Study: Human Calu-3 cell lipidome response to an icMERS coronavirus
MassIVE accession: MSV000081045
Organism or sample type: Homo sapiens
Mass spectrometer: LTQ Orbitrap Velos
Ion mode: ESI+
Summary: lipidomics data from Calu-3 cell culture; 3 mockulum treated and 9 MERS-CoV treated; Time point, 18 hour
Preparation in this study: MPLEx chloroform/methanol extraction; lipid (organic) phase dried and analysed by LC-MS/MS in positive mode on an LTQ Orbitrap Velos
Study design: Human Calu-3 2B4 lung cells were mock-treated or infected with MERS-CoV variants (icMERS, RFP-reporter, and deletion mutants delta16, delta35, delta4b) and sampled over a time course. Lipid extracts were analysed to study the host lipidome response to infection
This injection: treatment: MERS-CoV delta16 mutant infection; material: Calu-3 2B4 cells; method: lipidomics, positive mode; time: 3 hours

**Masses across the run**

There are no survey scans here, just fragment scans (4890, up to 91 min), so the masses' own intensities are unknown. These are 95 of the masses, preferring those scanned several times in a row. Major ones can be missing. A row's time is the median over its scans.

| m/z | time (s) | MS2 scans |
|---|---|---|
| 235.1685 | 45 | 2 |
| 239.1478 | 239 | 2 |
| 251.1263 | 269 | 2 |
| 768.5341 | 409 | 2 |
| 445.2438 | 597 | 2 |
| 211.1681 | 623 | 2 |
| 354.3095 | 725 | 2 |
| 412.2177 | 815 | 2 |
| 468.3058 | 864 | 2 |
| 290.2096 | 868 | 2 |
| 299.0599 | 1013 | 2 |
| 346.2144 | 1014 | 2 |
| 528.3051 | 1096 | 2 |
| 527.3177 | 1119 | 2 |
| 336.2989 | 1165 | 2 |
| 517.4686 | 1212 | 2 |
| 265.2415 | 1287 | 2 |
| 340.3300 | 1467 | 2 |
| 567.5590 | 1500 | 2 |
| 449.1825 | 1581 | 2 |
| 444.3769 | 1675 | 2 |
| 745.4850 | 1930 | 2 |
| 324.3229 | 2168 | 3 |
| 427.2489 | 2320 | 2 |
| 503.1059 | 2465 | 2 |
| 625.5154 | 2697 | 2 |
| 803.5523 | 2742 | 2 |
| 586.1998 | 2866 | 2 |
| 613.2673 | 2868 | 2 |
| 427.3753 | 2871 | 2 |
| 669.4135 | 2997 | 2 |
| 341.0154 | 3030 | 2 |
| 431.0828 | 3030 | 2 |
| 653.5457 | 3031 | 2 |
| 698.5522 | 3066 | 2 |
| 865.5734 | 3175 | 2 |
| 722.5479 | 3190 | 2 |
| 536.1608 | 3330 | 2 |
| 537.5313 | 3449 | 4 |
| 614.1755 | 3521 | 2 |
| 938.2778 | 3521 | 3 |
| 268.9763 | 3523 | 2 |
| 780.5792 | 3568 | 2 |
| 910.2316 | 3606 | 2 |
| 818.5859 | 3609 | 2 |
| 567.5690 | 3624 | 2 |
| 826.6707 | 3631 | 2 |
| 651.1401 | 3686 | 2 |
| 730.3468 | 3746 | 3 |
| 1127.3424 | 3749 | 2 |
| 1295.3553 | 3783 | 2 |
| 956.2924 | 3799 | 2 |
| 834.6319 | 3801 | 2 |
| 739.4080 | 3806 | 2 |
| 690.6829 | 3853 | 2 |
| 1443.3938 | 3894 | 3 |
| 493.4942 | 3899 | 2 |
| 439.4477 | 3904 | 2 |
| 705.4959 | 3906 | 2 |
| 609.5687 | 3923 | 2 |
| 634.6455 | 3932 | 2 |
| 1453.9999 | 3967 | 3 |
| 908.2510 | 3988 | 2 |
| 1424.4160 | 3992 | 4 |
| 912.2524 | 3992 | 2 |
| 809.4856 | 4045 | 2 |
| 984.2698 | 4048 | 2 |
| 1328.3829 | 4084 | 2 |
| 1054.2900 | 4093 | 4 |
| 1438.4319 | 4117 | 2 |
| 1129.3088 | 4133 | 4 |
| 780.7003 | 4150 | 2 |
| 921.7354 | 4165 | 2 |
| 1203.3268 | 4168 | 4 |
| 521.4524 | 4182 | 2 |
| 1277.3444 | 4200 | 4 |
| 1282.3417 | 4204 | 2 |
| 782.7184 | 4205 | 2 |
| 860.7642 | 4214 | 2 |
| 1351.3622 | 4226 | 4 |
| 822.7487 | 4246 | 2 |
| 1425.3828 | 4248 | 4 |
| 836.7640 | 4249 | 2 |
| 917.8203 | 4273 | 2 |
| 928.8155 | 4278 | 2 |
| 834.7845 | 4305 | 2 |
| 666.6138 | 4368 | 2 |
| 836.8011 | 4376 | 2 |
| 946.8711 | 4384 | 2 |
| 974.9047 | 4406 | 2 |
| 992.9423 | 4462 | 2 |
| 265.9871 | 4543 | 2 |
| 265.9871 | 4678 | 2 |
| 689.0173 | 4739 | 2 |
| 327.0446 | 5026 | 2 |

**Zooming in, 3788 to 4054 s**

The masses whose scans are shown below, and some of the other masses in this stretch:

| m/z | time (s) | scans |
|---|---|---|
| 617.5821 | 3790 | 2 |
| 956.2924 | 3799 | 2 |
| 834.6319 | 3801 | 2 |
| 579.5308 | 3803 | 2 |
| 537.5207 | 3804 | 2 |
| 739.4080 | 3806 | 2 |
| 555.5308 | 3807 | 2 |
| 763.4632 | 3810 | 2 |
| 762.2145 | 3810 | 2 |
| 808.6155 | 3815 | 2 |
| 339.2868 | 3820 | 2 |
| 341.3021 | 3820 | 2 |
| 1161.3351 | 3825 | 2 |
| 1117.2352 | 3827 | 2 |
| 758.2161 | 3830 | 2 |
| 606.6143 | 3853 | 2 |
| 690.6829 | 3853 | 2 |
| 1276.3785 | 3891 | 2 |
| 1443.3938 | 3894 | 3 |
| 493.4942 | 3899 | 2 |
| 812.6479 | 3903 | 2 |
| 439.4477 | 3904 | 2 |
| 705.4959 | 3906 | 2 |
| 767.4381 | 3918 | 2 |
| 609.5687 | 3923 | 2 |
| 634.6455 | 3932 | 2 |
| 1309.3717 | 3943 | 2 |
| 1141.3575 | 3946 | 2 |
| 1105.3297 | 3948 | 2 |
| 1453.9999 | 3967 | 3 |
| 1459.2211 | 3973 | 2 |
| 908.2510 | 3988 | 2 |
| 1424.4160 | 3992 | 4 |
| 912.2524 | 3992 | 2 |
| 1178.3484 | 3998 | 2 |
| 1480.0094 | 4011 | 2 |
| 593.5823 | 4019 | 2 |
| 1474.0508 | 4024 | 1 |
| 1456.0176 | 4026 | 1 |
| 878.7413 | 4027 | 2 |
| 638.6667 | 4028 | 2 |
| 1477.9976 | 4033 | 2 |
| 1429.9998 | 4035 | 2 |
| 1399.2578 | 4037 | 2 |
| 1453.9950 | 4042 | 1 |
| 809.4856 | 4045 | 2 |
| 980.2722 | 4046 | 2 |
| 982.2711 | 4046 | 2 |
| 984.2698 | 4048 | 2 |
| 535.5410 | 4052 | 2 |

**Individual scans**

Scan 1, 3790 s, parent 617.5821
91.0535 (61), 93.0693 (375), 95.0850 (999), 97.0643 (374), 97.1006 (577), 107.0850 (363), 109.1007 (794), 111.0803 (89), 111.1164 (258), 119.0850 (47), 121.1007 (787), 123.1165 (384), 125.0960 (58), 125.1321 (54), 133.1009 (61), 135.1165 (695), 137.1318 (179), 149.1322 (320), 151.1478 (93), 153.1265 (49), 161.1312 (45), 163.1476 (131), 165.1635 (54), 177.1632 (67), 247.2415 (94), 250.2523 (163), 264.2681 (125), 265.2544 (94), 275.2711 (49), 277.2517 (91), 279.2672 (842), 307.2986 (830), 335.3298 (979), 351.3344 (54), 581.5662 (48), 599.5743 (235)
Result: Best ion formula, uncertain: C41H77O3+. A better scan would help confirm this.
Peaks: 91.0535 C7H7+ | 93.0693 C7H9+ | 95.0850 C7H11+ | 97.0643 C6H9O+ | 97.1006 C7H13+ | 107.0850 C8H11+ | 109.1007 C8H13+ | 111.0803 C7H11O+ | 111.1164 C8H15+ | 119.0850 C9H11+ | 121.1007 C9H13+ | 123.1165 C9H15+ | 125.0960 C8H13O+ | 125.1321 C9H17+ | 133.1009 C10H13+ | 135.1165 C10H15+ | 137.1318 C10H17+ | 149.1322 C11H17+ | 151.1478 C11H19+ | 153.1265 C10H17O+ | 161.1312 C12H17+ | 163.1476 C12H19+ | 165.1635 C12H21+ | 177.1632 C13H21+ | 247.2415 C18H31+ | 277.2517 C19H33O+ | 279.2672 C19H35O+ | 307.2986 C21H39O+ | 335.3298 C23H43O+ | 581.5662 C41H73O+ | 599.5743 C41H75O2+

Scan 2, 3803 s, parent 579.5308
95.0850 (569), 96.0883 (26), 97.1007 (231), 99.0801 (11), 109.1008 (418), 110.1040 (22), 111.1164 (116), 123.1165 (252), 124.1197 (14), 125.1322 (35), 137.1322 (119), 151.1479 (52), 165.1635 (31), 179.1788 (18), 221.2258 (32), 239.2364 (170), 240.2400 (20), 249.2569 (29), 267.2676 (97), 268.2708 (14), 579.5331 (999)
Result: Best ion formula, uncertain: C37H71O4+.
Peaks: 95.0850 C7H11+ | 97.1007 C7H13+ | 109.1008 C8H13+ | 111.1164 C8H15+ | 123.1165 C9H15+ | 125.1322 C9H17+ | 137.1322 C10H17+ | 151.1479 C11H19+ | 165.1635 C12H21+ | 221.2258 C16H29+ | 239.2364 C16H31O+ | 249.2569 C18H33+ | 267.2676 C18H35O+ | 579.5331 precursor

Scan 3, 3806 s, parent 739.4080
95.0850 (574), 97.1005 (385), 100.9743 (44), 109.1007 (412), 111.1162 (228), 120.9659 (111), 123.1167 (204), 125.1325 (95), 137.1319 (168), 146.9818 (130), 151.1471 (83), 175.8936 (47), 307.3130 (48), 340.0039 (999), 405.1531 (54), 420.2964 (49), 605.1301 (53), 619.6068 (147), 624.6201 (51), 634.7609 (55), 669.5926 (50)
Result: Low-mass fragments fit 151.1471 C11H19+, 137.1319 C10H17+, 125.1325 C9H17+, 123.1167 C9H15+, 111.1162 C8H15+, 109.1007 C8H13+, 97.1005 C7H13+, 95.0850 C7H11+.

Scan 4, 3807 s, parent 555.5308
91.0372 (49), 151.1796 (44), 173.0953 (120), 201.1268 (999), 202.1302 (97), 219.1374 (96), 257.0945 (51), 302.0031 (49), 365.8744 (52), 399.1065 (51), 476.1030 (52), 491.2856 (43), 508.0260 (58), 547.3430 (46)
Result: Best ion formula, uncertain: C35H71O4+. A better scan would help confirm this.

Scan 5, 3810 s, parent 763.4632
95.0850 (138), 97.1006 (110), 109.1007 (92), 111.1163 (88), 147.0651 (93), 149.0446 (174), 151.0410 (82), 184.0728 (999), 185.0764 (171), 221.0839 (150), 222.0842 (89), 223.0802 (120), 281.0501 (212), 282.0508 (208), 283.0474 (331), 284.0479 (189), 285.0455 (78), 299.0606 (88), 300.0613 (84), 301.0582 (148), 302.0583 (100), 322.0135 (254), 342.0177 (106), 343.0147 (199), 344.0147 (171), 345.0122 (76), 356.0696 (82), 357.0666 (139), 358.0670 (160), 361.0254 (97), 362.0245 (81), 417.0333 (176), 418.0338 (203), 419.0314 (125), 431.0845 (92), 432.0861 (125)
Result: Low-mass fragments fit 111.1163 C8H15+, 109.1007 C8H13+, 97.1006 C7H13+, 95.0850 C7H11+.

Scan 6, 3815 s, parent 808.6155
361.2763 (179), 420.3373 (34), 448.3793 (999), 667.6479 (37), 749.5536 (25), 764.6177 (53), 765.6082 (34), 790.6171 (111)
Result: Ion formula C47H87NO7P+; adduct and structure open. A better scan would help confirm this.
Peaks: 361.2763 C26H35N+• | 448.3793 C28H50NO3+

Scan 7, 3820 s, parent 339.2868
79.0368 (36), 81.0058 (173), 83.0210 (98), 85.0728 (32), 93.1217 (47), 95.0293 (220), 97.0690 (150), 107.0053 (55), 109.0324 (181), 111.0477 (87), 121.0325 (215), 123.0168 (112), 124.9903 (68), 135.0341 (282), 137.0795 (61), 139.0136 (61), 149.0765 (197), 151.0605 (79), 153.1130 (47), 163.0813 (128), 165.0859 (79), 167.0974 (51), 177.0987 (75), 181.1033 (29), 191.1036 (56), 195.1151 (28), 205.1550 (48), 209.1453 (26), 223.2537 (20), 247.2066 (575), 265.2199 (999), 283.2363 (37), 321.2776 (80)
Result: Best ion formula, uncertain: C21H39O3+. A better scan would help confirm this. Much of the strong signal is not assigned to this ion.

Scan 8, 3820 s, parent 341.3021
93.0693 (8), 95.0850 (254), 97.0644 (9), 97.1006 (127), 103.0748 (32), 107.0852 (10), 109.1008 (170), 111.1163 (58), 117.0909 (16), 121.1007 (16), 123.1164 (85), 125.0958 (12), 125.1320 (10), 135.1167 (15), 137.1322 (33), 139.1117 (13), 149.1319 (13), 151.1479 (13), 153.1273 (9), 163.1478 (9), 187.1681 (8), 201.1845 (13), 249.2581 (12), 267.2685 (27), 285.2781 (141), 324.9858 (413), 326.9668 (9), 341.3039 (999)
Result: Ion formula C21H41O3+; adduct and structure open.
Peaks: 95.0850 C7H11+ | 97.1006 C7H13+ | 103.0748 C5H11O2+ | 109.1008 C8H13+ | 111.1163 C8H15+ | 123.1164 C9H15+ | 137.1322 C10H17+ | 267.2685 C18H35O+ | 285.2781 C18H37O2+ | 341.3039 precursor

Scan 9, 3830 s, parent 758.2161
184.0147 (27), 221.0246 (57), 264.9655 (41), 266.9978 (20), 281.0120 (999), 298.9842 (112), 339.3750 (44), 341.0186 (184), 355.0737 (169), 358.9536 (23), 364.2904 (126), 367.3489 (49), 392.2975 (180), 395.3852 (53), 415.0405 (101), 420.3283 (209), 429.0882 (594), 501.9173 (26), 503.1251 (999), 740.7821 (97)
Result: Likely siloxane background ion. A better scan would help confirm this.

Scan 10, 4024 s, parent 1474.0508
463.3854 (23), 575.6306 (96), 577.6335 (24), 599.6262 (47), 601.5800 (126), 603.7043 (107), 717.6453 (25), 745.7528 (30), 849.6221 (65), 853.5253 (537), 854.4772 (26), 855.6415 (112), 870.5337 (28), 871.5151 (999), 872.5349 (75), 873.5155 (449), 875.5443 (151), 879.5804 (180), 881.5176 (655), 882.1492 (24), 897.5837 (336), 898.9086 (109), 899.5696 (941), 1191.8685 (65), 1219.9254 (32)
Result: Best ion formula, uncertain: C81H152NO17P2+. The selected precursor is its M+1 isotope peak.

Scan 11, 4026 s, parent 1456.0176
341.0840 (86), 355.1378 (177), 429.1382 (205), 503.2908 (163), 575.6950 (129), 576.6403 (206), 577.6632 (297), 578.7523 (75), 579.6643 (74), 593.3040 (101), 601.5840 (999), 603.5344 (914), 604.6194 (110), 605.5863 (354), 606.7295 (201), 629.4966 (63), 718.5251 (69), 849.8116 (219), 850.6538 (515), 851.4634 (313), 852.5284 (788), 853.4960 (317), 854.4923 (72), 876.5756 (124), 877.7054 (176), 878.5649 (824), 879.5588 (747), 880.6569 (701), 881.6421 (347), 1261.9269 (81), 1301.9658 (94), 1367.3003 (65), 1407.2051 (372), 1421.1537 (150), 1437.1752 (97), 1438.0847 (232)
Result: Best ion formula, uncertain: C81H149O17P2+. Much of the strong signal is not assigned to this ion.

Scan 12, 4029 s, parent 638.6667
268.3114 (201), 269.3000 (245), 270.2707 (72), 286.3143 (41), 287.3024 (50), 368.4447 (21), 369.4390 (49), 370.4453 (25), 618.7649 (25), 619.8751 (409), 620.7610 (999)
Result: Best ion formula, uncertain: C42H86NO2+. The selected precursor is its M+2 isotope peak.

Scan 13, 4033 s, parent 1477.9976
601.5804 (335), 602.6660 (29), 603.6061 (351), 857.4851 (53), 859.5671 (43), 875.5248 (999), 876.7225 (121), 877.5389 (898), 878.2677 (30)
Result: Best ion formula, uncertain: C81H148NaO17P2+. A better scan would help confirm this. Much of the strong signal is not assigned to this ion.

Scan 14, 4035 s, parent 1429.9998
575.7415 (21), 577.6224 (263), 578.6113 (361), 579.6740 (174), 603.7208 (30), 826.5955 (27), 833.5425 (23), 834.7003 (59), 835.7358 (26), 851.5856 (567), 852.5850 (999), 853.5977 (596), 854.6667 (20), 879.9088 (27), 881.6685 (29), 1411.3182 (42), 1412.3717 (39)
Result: Best ion formula, uncertain: C79H147O17P2+. This ion alone may not settle the call. Much of the strong signal is not assigned to this ion.

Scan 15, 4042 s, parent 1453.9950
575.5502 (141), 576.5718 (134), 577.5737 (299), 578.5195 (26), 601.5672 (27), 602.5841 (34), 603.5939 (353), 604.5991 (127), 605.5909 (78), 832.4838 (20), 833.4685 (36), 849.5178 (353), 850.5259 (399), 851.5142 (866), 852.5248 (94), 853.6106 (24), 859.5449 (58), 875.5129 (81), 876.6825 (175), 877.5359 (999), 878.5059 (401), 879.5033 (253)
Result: Best ion formula, uncertain: C79H146NaO17P2+. The selected precursor is its M+2 isotope peak.

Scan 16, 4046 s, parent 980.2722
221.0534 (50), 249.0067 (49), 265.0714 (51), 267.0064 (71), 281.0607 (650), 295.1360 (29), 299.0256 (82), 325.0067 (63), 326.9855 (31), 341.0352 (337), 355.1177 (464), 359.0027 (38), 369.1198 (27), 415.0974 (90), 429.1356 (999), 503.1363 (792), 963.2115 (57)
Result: Likely siloxane background ion. A better scan would help confirm this.

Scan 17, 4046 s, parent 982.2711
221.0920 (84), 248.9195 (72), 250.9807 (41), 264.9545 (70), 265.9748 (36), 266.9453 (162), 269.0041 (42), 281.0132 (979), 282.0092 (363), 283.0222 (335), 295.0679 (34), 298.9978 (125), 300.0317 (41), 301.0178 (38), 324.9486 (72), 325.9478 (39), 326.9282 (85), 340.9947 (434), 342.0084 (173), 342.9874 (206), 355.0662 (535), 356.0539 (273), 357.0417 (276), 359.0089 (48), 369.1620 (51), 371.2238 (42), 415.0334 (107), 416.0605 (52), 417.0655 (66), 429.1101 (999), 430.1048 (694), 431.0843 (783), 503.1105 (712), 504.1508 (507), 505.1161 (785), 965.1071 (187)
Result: Likely siloxane background ion. A better scan would help confirm this.

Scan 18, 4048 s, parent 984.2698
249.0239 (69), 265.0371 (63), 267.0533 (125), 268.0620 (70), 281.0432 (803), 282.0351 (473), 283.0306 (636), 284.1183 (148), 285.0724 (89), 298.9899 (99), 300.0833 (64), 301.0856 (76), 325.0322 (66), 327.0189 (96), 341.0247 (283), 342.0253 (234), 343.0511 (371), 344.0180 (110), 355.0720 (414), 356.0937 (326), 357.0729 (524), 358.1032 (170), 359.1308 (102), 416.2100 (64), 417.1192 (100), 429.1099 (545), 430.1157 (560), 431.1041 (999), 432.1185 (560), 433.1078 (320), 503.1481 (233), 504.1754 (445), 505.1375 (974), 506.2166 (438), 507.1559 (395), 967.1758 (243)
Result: Likely siloxane background ion. A better scan would help confirm this.

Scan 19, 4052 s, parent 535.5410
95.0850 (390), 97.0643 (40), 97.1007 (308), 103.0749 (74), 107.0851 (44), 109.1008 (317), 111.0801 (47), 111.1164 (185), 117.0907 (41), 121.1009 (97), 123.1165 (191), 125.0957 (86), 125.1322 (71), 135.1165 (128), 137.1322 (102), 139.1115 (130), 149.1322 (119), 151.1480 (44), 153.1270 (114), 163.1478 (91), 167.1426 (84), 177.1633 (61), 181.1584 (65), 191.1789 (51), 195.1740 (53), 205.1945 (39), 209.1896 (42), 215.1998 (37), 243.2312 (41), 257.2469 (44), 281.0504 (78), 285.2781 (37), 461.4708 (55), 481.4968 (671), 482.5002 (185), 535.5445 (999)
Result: Likely inorganic or metal-containing ion. A better scan would help confirm this.

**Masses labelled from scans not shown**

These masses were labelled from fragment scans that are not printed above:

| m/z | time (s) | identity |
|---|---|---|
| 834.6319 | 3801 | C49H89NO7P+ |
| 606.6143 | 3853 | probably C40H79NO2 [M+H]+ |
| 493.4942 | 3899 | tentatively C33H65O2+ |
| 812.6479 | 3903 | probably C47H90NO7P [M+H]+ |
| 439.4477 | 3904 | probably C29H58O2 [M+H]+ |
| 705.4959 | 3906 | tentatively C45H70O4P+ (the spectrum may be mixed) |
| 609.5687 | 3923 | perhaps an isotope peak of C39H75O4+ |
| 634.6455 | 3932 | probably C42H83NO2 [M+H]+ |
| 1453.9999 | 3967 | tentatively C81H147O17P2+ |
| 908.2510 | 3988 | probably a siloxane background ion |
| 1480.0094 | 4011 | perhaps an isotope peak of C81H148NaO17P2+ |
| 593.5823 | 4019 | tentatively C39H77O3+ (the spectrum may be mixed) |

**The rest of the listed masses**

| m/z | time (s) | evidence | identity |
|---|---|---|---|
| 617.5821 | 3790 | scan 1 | tentatively C41H77O3+ |
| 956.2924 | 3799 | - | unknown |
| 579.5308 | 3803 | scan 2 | tentatively C37H71O4+ |
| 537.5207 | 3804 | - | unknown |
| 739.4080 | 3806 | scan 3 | unknown |
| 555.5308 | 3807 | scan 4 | tentatively C35H71O4+ |
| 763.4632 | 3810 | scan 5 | unknown |
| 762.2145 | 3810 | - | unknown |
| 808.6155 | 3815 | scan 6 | probably C47H87NO7P+ |
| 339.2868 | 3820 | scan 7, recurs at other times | tentatively C21H39O3+ (the spectrum may be mixed) (perhaps background, or a peak's tail) |
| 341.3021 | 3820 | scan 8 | C21H41O3+ |
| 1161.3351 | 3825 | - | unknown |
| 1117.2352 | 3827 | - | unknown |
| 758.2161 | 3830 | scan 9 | probably a siloxane background ion |
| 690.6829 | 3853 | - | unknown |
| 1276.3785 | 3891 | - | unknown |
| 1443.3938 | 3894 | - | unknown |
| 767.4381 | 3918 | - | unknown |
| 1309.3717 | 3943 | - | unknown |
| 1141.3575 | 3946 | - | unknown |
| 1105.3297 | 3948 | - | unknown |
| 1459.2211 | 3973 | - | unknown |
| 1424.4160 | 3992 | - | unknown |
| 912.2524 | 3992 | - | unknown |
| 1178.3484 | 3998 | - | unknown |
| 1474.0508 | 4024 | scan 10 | perhaps an isotope peak of C81H152NO17P2+ |
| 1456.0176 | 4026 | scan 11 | tentatively C81H149O17P2+ (the spectrum may be mixed) |
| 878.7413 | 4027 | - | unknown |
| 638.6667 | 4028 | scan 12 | perhaps an isotope peak of C42H86NO2+ |
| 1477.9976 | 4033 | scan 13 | tentatively C81H148NaO17P2+ (the spectrum may be mixed) |
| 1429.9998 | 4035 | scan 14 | tentatively C79H147O17P2+ (the spectrum may be mixed) |
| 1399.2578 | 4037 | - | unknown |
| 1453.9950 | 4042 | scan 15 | perhaps an isotope peak of C79H146NaO17P2+ |
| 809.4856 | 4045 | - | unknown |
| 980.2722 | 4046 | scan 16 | probably a siloxane background ion |
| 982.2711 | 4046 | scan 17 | probably a siloxane background ion |
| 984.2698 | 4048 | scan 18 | probably a siloxane background ion |
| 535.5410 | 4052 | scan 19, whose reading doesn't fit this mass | unknown |